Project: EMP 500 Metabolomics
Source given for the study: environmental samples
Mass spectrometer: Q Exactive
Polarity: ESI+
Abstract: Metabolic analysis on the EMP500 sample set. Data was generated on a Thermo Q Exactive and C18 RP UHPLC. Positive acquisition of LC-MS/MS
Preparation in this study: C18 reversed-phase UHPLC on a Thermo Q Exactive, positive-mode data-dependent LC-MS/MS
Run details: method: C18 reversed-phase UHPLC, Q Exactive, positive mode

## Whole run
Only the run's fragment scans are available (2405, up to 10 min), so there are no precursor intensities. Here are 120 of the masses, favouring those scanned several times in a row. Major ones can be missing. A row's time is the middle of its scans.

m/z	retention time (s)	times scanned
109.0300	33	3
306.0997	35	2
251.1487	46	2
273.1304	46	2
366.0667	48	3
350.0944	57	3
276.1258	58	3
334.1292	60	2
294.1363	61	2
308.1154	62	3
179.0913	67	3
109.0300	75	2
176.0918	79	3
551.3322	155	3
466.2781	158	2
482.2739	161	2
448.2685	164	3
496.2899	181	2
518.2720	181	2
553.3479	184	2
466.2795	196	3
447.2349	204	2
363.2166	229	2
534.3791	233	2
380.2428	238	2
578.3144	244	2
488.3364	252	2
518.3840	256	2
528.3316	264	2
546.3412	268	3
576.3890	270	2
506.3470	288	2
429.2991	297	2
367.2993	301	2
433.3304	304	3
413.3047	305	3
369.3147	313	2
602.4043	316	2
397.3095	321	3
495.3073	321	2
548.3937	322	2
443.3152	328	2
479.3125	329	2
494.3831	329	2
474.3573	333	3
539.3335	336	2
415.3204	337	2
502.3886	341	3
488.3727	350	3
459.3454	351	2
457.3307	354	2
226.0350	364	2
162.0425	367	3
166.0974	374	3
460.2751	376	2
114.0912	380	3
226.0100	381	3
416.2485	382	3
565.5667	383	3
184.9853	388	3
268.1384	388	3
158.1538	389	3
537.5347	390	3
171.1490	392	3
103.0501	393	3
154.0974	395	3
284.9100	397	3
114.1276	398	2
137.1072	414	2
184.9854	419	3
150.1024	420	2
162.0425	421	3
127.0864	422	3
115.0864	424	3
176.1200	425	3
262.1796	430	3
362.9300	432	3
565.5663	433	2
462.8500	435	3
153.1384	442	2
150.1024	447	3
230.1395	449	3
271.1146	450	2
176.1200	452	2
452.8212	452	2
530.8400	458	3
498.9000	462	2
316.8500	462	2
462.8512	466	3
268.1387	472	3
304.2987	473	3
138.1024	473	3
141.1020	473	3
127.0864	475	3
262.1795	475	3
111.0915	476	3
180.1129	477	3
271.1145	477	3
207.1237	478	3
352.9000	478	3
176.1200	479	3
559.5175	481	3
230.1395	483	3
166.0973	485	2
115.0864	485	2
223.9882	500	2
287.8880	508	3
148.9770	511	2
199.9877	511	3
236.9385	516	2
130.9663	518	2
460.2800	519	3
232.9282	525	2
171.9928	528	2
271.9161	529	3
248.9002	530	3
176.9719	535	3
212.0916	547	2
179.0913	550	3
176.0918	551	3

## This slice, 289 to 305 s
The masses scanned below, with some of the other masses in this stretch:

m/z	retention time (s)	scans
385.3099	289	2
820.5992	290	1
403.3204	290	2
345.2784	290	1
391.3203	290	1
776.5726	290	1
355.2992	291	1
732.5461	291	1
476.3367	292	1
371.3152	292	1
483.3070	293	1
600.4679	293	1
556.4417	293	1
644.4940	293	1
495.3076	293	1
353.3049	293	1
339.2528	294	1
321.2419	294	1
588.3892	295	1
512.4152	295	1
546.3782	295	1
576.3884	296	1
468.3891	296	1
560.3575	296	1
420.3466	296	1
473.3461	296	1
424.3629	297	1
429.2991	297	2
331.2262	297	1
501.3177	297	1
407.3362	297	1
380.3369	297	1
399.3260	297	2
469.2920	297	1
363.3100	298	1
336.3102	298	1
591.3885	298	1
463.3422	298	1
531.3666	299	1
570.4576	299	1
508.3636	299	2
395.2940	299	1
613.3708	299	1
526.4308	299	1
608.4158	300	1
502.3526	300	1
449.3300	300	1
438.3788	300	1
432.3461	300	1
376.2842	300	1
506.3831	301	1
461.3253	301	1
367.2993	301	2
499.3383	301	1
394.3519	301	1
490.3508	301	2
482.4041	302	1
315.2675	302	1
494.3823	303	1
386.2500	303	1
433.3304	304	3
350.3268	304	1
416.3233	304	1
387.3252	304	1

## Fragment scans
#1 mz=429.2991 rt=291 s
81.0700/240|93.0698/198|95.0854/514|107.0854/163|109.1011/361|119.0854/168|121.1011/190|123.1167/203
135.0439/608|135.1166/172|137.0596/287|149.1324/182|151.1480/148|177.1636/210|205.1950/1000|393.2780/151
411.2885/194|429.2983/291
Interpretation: The ion is C27H41O4+. A better scan would help confirm this. Estimated probability 0.95.
Fragment ions: 81.0700 C6H9+ | 93.0698 C7H9+ | 95.0854 C7H11+ | 107.0854 C8H11+ | 109.1011 C8H13+ | 119.0854 C9H11+ | 121.1011 C9H13+ | 123.1167 C9H15+ | 135.0439 C8H7O2+ | 135.1166 C10H15+ | 137.0596 C8H9O2+ | 149.1324 C11H17+ | 151.1480 C11H19+ | 177.1636 C13H21+ | 205.1950 C15H25+ | 393.2780 C27H37O2+ loss of 2 H2O | 411.2885 C27H39O3+ loss of H2O | 429.2983 precursor

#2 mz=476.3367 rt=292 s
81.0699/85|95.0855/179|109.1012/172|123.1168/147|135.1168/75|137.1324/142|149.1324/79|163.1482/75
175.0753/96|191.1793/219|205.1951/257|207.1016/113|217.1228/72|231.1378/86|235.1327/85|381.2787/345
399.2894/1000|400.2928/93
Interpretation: C28H46NO5+; most likely C28H42O5 as [M+NH4]+. No structure assigned. Estimated probability 1.00.
Fragment ions: 81.0699 C6H9+ | 95.0855 C7H11+ | 109.1012 C8H13+ | 123.1168 C9H15+ | 135.1168 C10H15+ | 137.1324 C10H17+ | 149.1324 C11H17+ | 163.1482 C12H19+ | 175.0753 C11H11O2+ | 191.1793 C14H23+ | 205.1951 C15H25+ | 207.1016 C12H15O3+ | 217.1228 C14H17O2+ | 231.1378 C15H19O2+ | 235.1327 C14H19O3+ | 381.2787 C26H37O2+ | 399.2894 C26H39O3+ loss of C2H7NO2

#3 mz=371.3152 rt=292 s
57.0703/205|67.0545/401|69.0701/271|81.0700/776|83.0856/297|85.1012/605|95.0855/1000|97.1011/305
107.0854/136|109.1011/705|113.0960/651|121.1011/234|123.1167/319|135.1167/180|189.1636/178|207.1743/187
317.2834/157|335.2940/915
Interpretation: Tentatively Docosanedioate, O=C(O)CCCCCCCCCCCCCCCCCCCCC(=O)O or a related isomer (C22H42O4, [M+H]+). Estimated probability 0.67.
Fragment ions: 57.0703 C4H9+ | 67.0545 C5H7+ | 69.0701 C5H9+ | 81.0700 C6H9+ | 83.0856 C6H11+ | 85.1012 C6H13+ | 95.0855 C7H11+ | 97.1011 C7H13+ | 107.0854 C8H11+ | 109.1011 C8H13+ | 113.0960 C7H13O+ | 121.1011 C9H13+ | 123.1167 C9H15+ | 135.1167 C10H15+ | 189.1636 C14H21+ | 317.2834 C22H37O+ loss of 3 H2O | 335.2940 C22H39O2+ loss of 2 H2O

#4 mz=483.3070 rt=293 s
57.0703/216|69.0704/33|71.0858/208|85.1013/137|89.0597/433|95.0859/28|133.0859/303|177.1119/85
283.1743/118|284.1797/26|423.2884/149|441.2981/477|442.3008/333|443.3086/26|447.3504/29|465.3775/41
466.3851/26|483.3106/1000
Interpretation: The ion is C28H44NaO5+. Another ion of the same compound would help confirm this. Estimated probability 0.92.
Fragment ions: 57.0703 C4H9+ | 69.0704 C5H9+ | 71.0858 C5H11+ | 85.1013 C6H13+ | 95.0859 C7H11+ | 441.2981 C26H42NaO4+ loss of C2H2O | 483.3106 precursor

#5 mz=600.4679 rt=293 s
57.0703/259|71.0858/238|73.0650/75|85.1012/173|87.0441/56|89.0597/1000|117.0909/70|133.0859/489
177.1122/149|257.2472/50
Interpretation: Level 2: Polidocanol | C30H62O10 | [M+NH4]+ | C(COCCOCCOCCCCCCCCCCCC)OCCOCCOCCOCCOCCOCCO The spectrum does not place double bonds or branches.
Fragment ions: 57.0703 C4H9+ | 71.0858 C5H11+ | 73.0650 C4H9O+ | 85.1012 C6H13+ | 87.0441 C4H7O2+ | 89.0597 C4H9O2+ | 117.0909 C6H13O2+ | 133.0859 C6H13O3+ | 177.1122 C8H17O4+ | 257.2472 C16H33O2+

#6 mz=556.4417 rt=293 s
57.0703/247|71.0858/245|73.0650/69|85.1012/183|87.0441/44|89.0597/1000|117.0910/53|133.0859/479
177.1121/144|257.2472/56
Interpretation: [M+NH4]+ of C28H58O9; probably Octaethylene glycol monododecyl ether, CCCCCCCCCCCCOCCOCCOCCOCCOCCOCCOCCOCCO or a near isomer. Estimated probability 0.74.
Fragment ions: 57.0703 C4H9+ | 71.0858 C5H11+ | 73.0650 C4H9O+ | 85.1012 C6H13+ | 87.0441 C4H7O2+ | 89.0597 C4H9O2+ | 117.0910 C6H13O2+ | 133.0859 C6H13O3+ | 177.1121 C8H17O4+ | 257.2472 C16H33O2+

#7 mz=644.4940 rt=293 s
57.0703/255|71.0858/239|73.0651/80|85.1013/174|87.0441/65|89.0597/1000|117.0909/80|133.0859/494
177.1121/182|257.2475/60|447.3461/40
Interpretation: Tentatively CCCCCCCCCCCCOCCOCCOCCOCCOCCOCCOCCOCCOCCOCCO or a related isomer (C32H66O11, [M+NH4]+). Estimated probability 0.54.
Fragment ions: 57.0703 C4H9+ | 71.0858 C5H11+ | 73.0651 C4H9O+ | 85.1013 C6H13+ | 87.0441 C4H7O2+ | 89.0597 C4H9O2+ | 117.0909 C6H13O2+ | 133.0859 C6H13O3+ | 177.1121 C8H17O4+ | 257.2475 C16H33O2+

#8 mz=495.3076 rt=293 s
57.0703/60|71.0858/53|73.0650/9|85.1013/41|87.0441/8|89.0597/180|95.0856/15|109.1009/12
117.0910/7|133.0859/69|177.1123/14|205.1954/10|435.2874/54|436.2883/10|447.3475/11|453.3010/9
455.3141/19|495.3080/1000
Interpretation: Mass differences fit C2H4O2 to 435.2874. Fragments with one fitting formula: 133.0859 C6H13O3+, 109.1009 C8H13+, 95.0856 C7H11+, 89.0597 C4H9O2+, 85.1013 C6H13+, 73.0650 C4H9O+, 71.0858 C5H11+, 57.0703 C4H9+. No formula scored well. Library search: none.

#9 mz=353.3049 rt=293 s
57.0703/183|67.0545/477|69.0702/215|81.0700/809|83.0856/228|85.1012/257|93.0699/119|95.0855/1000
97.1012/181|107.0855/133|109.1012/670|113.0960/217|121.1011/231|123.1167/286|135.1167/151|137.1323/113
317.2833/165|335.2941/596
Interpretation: Comes out with scan 3, and the two masses fit one molecule, C22H42O4, as [M+H]+ there and [M+H-H2O]+ here. The ion is then C22H41O3+.
Fragment ions: 57.0703 C4H9+ | 67.0545 C5H7+ | 69.0702 C5H9+ | 81.0700 C6H9+ | 83.0856 C6H11+ | 85.1012 C6H13+ | 93.0699 C7H9+ | 95.0855 C7H11+ | 97.1012 C7H13+ | 107.0855 C8H11+ | 109.1012 C8H13+ | 113.0960 C7H13O+ | 121.1011 C9H13+ | 123.1167 C9H15+ | 135.1167 C10H15+ | 137.1323 C10H17+ | 317.2833 C22H37O+ loss of 2 H2O | 335.2941 C22H39O2+ loss of H2O

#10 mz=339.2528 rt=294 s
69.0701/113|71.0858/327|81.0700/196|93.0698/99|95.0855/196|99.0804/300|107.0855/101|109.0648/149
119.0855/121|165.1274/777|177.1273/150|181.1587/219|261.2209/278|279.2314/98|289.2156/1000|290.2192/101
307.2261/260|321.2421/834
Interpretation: C20H35O4+; most likely C20H34O4 as [M+H]+. No structure assigned. Estimated probability 0.98.
Fragment ions: 69.0701 C5H9+ | 71.0858 C5H11+ | 81.0700 C6H9+ | 93.0698 C7H9+ | 95.0855 C7H11+ | 99.0804 C6H11O+ | 107.0855 C8H11+ | 109.0648 C7H9O+ | 119.0855 C9H11+ | 165.1274 C11H17O+ | 177.1273 C12H17O+ | 181.1587 C12H21O+ | 261.2209 C18H29O+ loss of C2H6O3 | 279.2314 C18H31O2+ loss of C2H4O2 | 289.2156 C19H29O2+ | 307.2261 C19H31O3+ loss of CH4O | 321.2421 C20H33O3+ loss of H2O

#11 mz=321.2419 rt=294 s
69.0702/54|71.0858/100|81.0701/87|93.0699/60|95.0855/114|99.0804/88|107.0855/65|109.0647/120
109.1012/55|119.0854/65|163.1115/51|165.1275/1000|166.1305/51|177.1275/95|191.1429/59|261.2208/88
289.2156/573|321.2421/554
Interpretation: Elutes with scan 10, and together they fit one molecule, C20H34O4, as [M+H]+ there and [M+H-H2O]+ here. So this ion is probably C20H33O3+.
Possible structures (probability): methyl (E)-9-(3-methyl-5-pentylfuran-2-yl)non-8-enoate, CCCCCc1cc(C)c(C=CCCCCCCC(=O)OC)o1 as [M+H]+ (0.27) | methyl 9-hydroxy-9-(3-methyl-5-pentylfuran-2-yl)nonanoate, CCCCCc1cc(C)c(C(O)CCCCCCCC(=O)OC)o1 as [M+H-H2O]+ (0.06) | not listed (0.67)
Fragment ions: 69.0702 C5H9+ | 71.0858 C5H11+ | 81.0701 C6H9+ | 93.0699 C7H9+ | 95.0855 C7H11+ | 99.0804 C6H11O+ | 107.0855 C8H11+ | 109.0647 C7H9O+ | 109.1012 C8H13+ | 119.0854 C9H11+ | 163.1115 C11H15O+ | 165.1275 C11H17O+ | 177.1275 C12H17O+ | 191.1429 C13H19O+ | 261.2208 C18H29O+ loss of C2H4O2 | 289.2156 C19H29O2+ loss of CH4O | 321.2421 precursor

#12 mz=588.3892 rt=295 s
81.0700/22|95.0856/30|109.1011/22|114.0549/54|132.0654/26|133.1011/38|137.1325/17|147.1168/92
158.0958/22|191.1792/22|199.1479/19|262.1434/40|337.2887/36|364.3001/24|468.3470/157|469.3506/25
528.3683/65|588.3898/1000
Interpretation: C34H54NO7+; most likely C34H53NO7 as [M+H]+. No structure assigned. Estimated probability 0.83.
Fragment ions: 81.0700 C6H9+ | 95.0856 C7H11+ | 109.1011 C8H13+ | 114.0549 C5H8NO2+ | 132.0654 C5H10NO3+ | 133.1011 C10H13+ | 137.1325 C10H17+ | 147.1168 C11H15+ | 158.0958 C11H12N+ | 191.1792 C14H23+ | 199.1479 C15H19+ | 262.1434 C15H20NO3+ | 337.2887 C25H37+ | 364.3001 C26H38N+ | 468.3470 C30H46NO3+ | 528.3683 C32H50NO5+ loss of C2H4O2 | 588.3898 precursor

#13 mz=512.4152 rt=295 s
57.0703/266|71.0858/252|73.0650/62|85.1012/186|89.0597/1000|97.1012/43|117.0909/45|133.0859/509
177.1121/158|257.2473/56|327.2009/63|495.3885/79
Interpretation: Tentatively Dodecylheptaglycol, CCCCCCCCCCCCOCCOCCOCCOCCOCCOCCOCCO or a related isomer (C26H54O8, [M+NH4]+). Estimated probability 0.54. Class: Organooxygen compounds.
Fragment ions: 57.0703 C4H9+ | 71.0858 C5H11+ | 73.0650 C4H9O+ | 85.1012 C6H13+ | 89.0597 C4H9O2+ | 97.1012 C7H13+ | 117.0909 C6H13O2+ | 133.0859 C6H13O3+ | 177.1121 C8H17O4+ | 257.2473 C16H33O2+ | 327.2009 C14H31O8+ | 495.3885 C26H55O8+ loss of NH3

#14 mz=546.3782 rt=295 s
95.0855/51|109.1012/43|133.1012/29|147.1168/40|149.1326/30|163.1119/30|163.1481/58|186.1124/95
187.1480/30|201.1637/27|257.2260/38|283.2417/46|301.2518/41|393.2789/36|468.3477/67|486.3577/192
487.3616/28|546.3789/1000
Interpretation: Best ion formula, uncertain: C32H52NO6+. Estimated probability 0.85.
Fragment ions: 95.0855 C7H11+ | 109.1012 C8H13+ | 133.1012 C10H13+ | 147.1168 C11H15+ | 149.1326 C11H17+ | 163.1119 C11H15O+ | 163.1481 C12H19+ | 186.1124 C9H16NO3+ | 187.1480 C14H19+ | 201.1637 C15H21+ | 257.2260 C19H29+ | 283.2417 C21H31+ | 301.2518 C21H33O+ | 468.3477 C30H46NO3+ loss of C2H6O3 | 486.3577 C30H48NO4+ loss of C2H4O2 | 546.3789 precursor

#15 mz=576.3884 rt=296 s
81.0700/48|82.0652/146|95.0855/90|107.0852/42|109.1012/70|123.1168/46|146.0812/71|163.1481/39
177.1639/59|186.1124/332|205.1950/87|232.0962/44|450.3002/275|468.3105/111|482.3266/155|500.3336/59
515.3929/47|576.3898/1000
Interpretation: Best ion formula, uncertain: C33H54NO7+. Estimated probability 0.58.
Fragment ions: 81.0700 C6H9+ | 82.0652 C5H8N+ | 95.0855 C7H11+ | 107.0852 C8H11+ | 109.1012 C8H13+ | 123.1168 C9H15+ | 146.0812 C6H12NO3+ | 163.1481 C12H19+ | 177.1639 C13H21+ | 186.1124 C9H16NO3+ | 205.1950 C15H25+ | 232.0962 C13H14NO3+ | 482.3266 C30H44NO4+ | 576.3898 precursor

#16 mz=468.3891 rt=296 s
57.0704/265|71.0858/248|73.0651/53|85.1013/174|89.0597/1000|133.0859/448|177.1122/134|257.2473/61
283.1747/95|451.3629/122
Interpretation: Tentatively Hexaethylene glycol monododecyl ether, CCCCCCCCCCCCOCCOCCOCCOCCOCCOCCO or a related isomer (C24H50O7, [M+NH4]+). Estimated probability 0.57.
Fragment ions: 57.0704 C4H9+ | 71.0858 C5H11+ | 73.0651 C4H9O+ | 85.1013 C6H13+ | 257.2473 C16H33O2+ | 283.1747 C12H27O7+ | 451.3629 C24H51O7+ loss of NH3

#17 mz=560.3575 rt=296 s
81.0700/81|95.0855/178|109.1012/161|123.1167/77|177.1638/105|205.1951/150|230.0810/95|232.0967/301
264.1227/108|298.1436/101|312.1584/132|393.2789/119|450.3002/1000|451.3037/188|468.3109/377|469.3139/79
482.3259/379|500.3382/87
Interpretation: C32H50NO7+; most likely C32H49NO7 as [M+H]+. No structure assigned. Estimated probability 0.97.
Fragment ions: 81.0700 C6H9+ | 95.0855 C7H11+ | 109.1012 C8H13+ | 123.1167 C9H15+ | 177.1638 C13H21+ | 205.1951 C15H25+ | 230.0810 C13H12NO3+ | 232.0967 C13H14NO3+ | 264.1227 C14H18NO4+ | 298.1436 C18H20NO3+ | 312.1584 C19H22NO3+ | 393.2789 C27H37O2+ | 450.3002 C29H40NO3+ | 468.3109 C29H42NO4+ loss of C3H8O3 | 482.3259 C30H44NO4+ loss of C2H6O3 | 500.3382 C30H46NO5+ loss of C2H4O2

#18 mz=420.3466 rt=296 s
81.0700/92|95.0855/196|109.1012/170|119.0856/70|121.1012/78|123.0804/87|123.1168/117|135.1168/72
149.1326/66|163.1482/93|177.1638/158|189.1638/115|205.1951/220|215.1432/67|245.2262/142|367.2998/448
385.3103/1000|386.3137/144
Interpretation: C26H46NO3+; most likely C26H42O3 as [M+NH4]+. No structure assigned. Estimated probability 0.99.
Possible structures for C26H42O3 [M+NH4]+ (probability): CCC1(C)CCCC2(C)C1CCC1(C)C2CC(O)C2(C)C(O)C(C(C)=O)=CCC12 (0.19) | CC(CCCC(C)(C)O)C1CCC2C(=CC=C3CC(O)CCC3=O)CCCC21C (0.04) | CC1OC(O)C2C1=CCC1C3(C)CCC4C(C)(C)CCCC4(C)C3CC(O)C21C (0.03) | not listed (0.74)
Fragment ions: 81.0700 C6H9+ | 95.0855 C7H11+ | 109.1012 C8H13+ | 119.0856 C9H11+ | 121.1012 C9H13+ | 123.0804 C8H11O+ | 123.1168 C9H15+ | 135.1168 C10H15+ | 149.1326 C11H17+ | 163.1482 C12H19+ | 177.1638 C13H21+ | 189.1638 C14H21+ | 205.1951 C15H25+ | 215.1432 C15H19O+ | 245.2262 C18H29+ | 367.2998 C26H39O+ loss of 2 H2O + NH3 | 385.3103 C26H41O2+ loss of H2O + NH3

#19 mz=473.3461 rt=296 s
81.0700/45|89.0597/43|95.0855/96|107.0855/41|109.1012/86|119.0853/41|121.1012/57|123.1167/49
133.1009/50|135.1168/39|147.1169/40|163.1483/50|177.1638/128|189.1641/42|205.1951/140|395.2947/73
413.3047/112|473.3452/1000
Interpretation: Appears at about the same time as scan 16, and the two masses fit one molecule, C24H50O7, as [M+NH4]+ there and [M+Na]+ here. The ion is then C24H50NaO7+.
Fragment ions: 81.0700 C6H9+ | 95.0855 C7H11+ | 107.0855 C8H11+ | 109.1012 C8H13+ | 119.0853 C9H11+ | 121.1012 C9H13+ | 123.1167 C9H15+ | 133.1009 C10H13+ | 135.1168 C10H15+ | 147.1169 C11H15+ | 163.1483 C12H19+ | 177.1638 C13H21+ | 189.1641 C14H21+ | 205.1951 C15H25+ | 473.3452 precursor

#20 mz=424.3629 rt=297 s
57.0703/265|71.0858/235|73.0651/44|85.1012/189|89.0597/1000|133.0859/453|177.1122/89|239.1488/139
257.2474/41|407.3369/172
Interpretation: Tentatively Laureth-5, CCCCCCCCCCCCOCCOCCOCCOCCOCCO or a related isomer (C22H46O6, [M+NH4]+). Estimated probability 0.69.
Fragment ions: 57.0703 C4H9+ | 71.0858 C5H11+ | 73.0651 C4H9O+ | 85.1012 C6H13+ | 239.1488 C10H23O6+ | 407.3369 C22H47O6+ loss of NH3

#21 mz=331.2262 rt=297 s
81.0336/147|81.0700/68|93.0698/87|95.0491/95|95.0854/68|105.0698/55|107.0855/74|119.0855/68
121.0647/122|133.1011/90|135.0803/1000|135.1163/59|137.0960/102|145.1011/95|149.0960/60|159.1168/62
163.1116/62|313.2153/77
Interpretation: The ion is C21H31O3+. Estimated probability 1.00.
Fragment ions: 81.0336 C5H5O+ | 81.0700 C6H9+ | 93.0698 C7H9+ | 95.0491 C6H7O+ | 95.0854 C7H11+ | 105.0698 C8H9+ | 107.0855 C8H11+ | 119.0855 C9H11+ | 121.0647 C8H9O+ | 133.1011 C10H13+ | 135.0803 C9H11O+ | 135.1163 C10H15+ | 137.0960 C9H13O+ | 145.1011 C11H13+ | 149.0960 C10H13O+ | 159.1168 C12H15+ | 163.1116 C11H15O+ | 313.2153 C21H29O2+ loss of H2O

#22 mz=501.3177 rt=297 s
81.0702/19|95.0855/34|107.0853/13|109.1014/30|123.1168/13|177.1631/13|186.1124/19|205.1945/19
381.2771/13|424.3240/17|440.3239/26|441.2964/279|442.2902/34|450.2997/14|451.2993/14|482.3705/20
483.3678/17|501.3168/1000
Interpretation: C28H46NaO6+; most likely C28H46O6 as [M+Na]+. No structure assigned. Estimated probability 0.95.
Fragment ions: 81.0702 C6H9+ | 95.0855 C7H11+ | 107.0853 C8H11+ | 109.1014 C8H13+ | 123.1168 C9H15+ | 177.1631 C13H21+ | 205.1945 C15H25+ | 441.2964 C26H42NaO4+ loss of C2H4O2 | 501.3168 precursor

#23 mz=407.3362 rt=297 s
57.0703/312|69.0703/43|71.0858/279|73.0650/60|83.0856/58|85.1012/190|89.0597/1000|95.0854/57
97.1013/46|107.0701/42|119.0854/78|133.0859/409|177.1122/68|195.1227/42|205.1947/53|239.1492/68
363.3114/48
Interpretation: Elutes with scan 20, and together they fit one molecule, C22H46O6, as [M+NH4]+ there and [M+H]+ here. [M+H]+ of C22H46O6. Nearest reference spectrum Laureth-5, C(CCCCC)CCCCCCOCCOCCOCCOCCOCCO; the fit is partial, so an isomer is as likely. Chain isomers are possible.
Fragment ions: 57.0703 C4H9+ | 69.0703 C5H9+ | 71.0858 C5H11+ | 73.0650 C4H9O+ | 83.0856 C6H11+ | 85.1012 C6H13+ | 97.1013 C7H13+ | 195.1227 C8H19O5+ | 239.1492 C10H23O6+

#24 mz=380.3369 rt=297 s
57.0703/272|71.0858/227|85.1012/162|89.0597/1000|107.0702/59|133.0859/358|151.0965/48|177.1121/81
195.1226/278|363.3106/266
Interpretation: [M+NH4]+ of C20H42O5; probably 3,6,9,12-Tetraoxatetracosan-1-ol, CCCCCCCCCCCCOCCOCCOCCOCCO or a near isomer. Estimated probability 0.80. Class: Organooxygen compounds.
Fragment ions: 57.0703 C4H9+ | 71.0858 C5H11+ | 85.1012 C6H13+ | 107.0702 C4H11O3+ | 151.0965 C6H15O4+ | 195.1226 C8H19O5+ | 363.3106 C20H43O5+ loss of NH3

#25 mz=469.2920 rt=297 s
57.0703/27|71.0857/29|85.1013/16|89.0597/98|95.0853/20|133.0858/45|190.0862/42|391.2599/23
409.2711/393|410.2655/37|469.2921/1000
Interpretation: Best ion formula, uncertain: C27H42NaO5+. Estimated probability 0.60.
Fragment ions: 57.0703 C4H9+ | 71.0857 C5H11+ | 85.1013 C6H13+ | 95.0853 C7H11+ | 391.2599 C25H36NaO2+ loss of C2H6O3 | 409.2711 C25H38NaO3+ loss of C2H4O2 | 469.2921 precursor

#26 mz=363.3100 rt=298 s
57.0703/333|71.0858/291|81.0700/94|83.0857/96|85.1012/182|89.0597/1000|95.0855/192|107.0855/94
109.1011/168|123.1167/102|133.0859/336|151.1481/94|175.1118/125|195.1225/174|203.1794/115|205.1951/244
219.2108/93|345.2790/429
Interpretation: Elutes with scan 24, and together they fit one molecule, C20H42O5, as [M+NH4]+ there and [M+H]+ here. Tentatively 3,6,9,12-Tetraoxatetracosan-1-ol, CCCCCCCCCCCCOCCOCCOCCOCCO or a related isomer (C20H42O5, [M+H]+). Estimated probability 0.61.
Fragment ions: 57.0703 C4H9+ | 71.0858 C5H11+ | 81.0700 C6H9+ | 83.0857 C6H11+ | 85.1012 C6H13+ | 95.0855 C7H11+ | 107.0855 C8H11+ | 109.1011 C8H13+ | 123.1167 C9H15+ | 151.1481 C11H19+ | 195.1225 C8H19O5+

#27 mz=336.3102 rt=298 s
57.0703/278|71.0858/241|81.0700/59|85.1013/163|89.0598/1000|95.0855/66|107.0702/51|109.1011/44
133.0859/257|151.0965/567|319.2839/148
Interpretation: [M+NH4]+ of C18H38O4; probably Triethylene Glycol Monododecyl Ether, CCCCCCCCCCCCOCCOCCOCCO or a near isomer. Estimated probability 0.79.
Fragment ions: 57.0703 C4H9+ | 71.0858 C5H11+ | 81.0700 C6H9+ | 85.1013 C6H13+ | 95.0855 C7H11+ | 107.0702 C4H11O3+ | 109.1011 C8H13+ | 151.0965 C6H15O4+ | 319.2839 C18H39O4+ loss of NH3

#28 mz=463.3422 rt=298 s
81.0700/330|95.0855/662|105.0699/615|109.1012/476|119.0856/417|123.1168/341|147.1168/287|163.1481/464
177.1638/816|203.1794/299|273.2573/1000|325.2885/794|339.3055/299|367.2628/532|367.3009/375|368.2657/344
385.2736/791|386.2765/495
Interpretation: C28H47O5+; most likely C28H46O5 as [M+H]+. No structure assigned. Estimated probability 0.85.
Fragment ions: 81.0700 C6H9+ | 95.0855 C7H11+ | 105.0699 C8H9+ | 109.1012 C8H13+ | 119.0856 C9H11+ | 123.1168 C9H15+ | 147.1168 C11H15+ | 163.1481 C12H19+ | 177.1638 C13H21+ | 203.1794 C15H23+ | 273.2573 C20H33+ | 325.2885 C24H37+ | 339.3055 C25H39+ | 367.2628 C25H35O2+ | 367.3009 C26H39O+ | 385.2736 C25H37O3+

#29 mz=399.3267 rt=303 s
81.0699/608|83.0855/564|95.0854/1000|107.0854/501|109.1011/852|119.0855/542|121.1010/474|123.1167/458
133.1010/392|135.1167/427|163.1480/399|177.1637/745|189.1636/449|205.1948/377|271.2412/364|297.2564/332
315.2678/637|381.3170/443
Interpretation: Best ion formula, uncertain: C27H43O2+. Estimated probability 0.84.
Fragment ions: 81.0699 C6H9+ | 83.0855 C6H11+ | 95.0854 C7H11+ | 107.0854 C8H11+ | 109.1011 C8H13+ | 119.0855 C9H11+ | 121.1010 C9H13+ | 123.1167 C9H15+ | 133.1010 C10H13+ | 135.1167 C10H15+ | 163.1480 C12H19+ | 177.1637 C13H21+ | 189.1636 C14H21+ | 205.1948 C15H25+ | 271.2412 C20H31+ | 297.2564 C22H33+ | 315.2678 C22H35O+ loss of C5H8O | 381.3170 C27H41O+ loss of H2O

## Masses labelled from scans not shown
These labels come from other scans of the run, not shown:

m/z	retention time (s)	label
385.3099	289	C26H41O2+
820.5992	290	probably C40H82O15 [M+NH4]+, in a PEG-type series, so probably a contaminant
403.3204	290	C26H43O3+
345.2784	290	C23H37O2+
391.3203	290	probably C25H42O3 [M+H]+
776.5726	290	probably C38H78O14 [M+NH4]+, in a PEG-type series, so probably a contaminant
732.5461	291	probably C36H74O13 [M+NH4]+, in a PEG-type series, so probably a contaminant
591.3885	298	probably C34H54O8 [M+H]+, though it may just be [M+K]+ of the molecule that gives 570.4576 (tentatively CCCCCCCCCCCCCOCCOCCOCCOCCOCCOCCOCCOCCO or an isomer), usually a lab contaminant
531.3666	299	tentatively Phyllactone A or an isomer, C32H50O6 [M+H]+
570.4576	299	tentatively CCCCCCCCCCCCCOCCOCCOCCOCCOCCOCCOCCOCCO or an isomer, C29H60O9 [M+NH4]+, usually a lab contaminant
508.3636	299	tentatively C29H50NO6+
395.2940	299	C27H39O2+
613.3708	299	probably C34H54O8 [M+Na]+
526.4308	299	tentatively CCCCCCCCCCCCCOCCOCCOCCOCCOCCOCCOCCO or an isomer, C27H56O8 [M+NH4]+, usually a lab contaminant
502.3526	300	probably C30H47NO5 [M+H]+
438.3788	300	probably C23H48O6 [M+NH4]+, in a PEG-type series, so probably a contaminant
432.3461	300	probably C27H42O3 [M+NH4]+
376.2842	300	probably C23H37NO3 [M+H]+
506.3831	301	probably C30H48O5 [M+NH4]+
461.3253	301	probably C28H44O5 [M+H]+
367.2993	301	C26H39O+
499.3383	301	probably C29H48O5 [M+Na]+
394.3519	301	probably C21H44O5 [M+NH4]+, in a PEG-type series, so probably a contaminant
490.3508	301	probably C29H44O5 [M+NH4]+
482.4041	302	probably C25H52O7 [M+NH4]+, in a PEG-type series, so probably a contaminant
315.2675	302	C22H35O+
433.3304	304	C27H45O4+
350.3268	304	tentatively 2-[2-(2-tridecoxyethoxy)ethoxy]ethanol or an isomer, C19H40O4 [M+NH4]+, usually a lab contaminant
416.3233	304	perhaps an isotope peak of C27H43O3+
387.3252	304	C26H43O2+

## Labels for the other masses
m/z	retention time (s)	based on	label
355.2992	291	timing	probably [M+H-2H2O]+ of the molecule that gives 391.3203 (C25H42O3)
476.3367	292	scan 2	probably C28H42O5 [M+NH4]+
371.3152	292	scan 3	tentatively Docosanedioate or an isomer, C22H42O4 [M+H]+
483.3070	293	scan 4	probably C28H44NaO5+
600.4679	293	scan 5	putatively Polidocanol or an isomer, C30H62O10 [M+NH4]+, usually a lab contaminant
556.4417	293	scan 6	likely Octaethylene glycol monododecyl ether or an isomer, C28H58O9 [M+NH4]+, usually a lab contaminant
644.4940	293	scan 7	tentatively CCCCCCCCCCCCOCCOCCOCCOCCOCCOCCOCCOCCOCCOCCO or an isomer, C32H66O11 [M+NH4]+, usually a lab contaminant
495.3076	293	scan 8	unknown
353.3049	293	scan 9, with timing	probably [M+H-H2O]+ of the molecule that gives 371.3152 (tentatively Docosanedioate or an isomer)
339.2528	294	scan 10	probably C20H34O4 [M+H]+
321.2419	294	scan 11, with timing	probably [M+H-H2O]+ of the molecule that gives 339.2528 (C20H34O4)
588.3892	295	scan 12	probably C34H53NO7 [M+H]+
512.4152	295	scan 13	tentatively Dodecylheptaglycol or an isomer, C26H54O8 [M+NH4]+, usually a lab contaminant
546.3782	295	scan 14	tentatively C32H52NO6+
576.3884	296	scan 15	tentatively C33H54NO7+
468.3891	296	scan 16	tentatively Hexaethylene glycol monododecyl ether or an isomer, C24H50O7 [M+NH4]+, usually a lab contaminant
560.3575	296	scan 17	probably C32H49NO7 [M+H]+
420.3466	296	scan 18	probably C26H42O3 [M+NH4]+
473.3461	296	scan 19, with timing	probably [M+Na]+ of the molecule that gives 468.3891 (tentatively Hexaethylene glycol monododecyl ether or an isomer), usually a lab contaminant
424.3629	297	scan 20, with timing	probably [M+NH4]+ of the molecule that gives 407.3362 (tentatively Laureth-5 or an isomer), usually a lab contaminant
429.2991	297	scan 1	probably C27H41O4+
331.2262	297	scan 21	C21H31O3+
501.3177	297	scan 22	probably C28H46O6 [M+Na]+
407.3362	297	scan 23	tentatively Laureth-5 or an isomer, C22H46O6 [M+H]+, usually a lab contaminant
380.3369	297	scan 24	likely 3,6,9,12-Tetraoxatetracosan-1-ol or an isomer, C20H42O5 [M+NH4]+, usually a lab contaminant
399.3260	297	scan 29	tentatively C27H43O2+
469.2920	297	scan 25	tentatively C27H42NaO5+
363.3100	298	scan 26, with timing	probably [M+H]+ of the molecule that gives 380.3369 (likely 3,6,9,12-Tetraoxatetracosan-1-ol or an isomer), usually a lab contaminant
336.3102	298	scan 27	likely Triethylene Glycol Monododecyl Ether or an isomer, C18H38O4 [M+NH4]+, usually a lab contaminant
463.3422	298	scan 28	probably C28H46O5 [M+H]+
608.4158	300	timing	probably [M+NH4]+ of the molecule that gives 613.3708 (C34H54O8)
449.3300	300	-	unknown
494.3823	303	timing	probably [M+NH4]+ of the molecule that gives 499.3383 (C29H48O5)
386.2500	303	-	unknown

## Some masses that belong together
- At 290 s, 2 masses probably come from one molecule, C25H42O3: 391.3203 [M+H]+ and 355.2992 [M+H-2H2O]+.
- At 292 s, 2 masses probably come from one molecule, tentatively Docosanedioate or an isomer (C22H42O4): 371.3152 [M+H]+ and 353.3049 [M+H-H2O]+.
- At 294 s, 2 masses probably come from one molecule, C20H34O4: 339.2528 [M+H]+ and 321.2419 [M+H-H2O]+.
- At 296 s, 2 masses probably come from one molecule, tentatively Hexaethylene glycol monododecyl ether or an isomer (C24H50O7), usually a lab contaminant: 468.3891 [M+NH4]+ and 473.3461 [M+Na]+.
- At 297 s, 2 masses probably come from one molecule, tentatively Laureth-5 or an isomer (C22H46O6), usually a lab contaminant: 407.3362 [M+H]+ and 424.3629 [M+NH4]+.
- At 297 s, 2 masses probably come from one molecule, likely 3,6,9,12-Tetraoxatetracosan-1-ol or an isomer (C20H42O5), usually a lab contaminant: 380.3369 [M+NH4]+ and 363.3100 [M+H]+.
- At 299 s, 2 masses probably come from one molecule, C34H54O8: 613.3708 [M+Na]+ and 608.4158 [M+NH4]+.
- At 301 s, 2 masses probably come from one molecule, C29H48O5: 499.3383 [M+Na]+ and 494.3823 [M+NH4]+.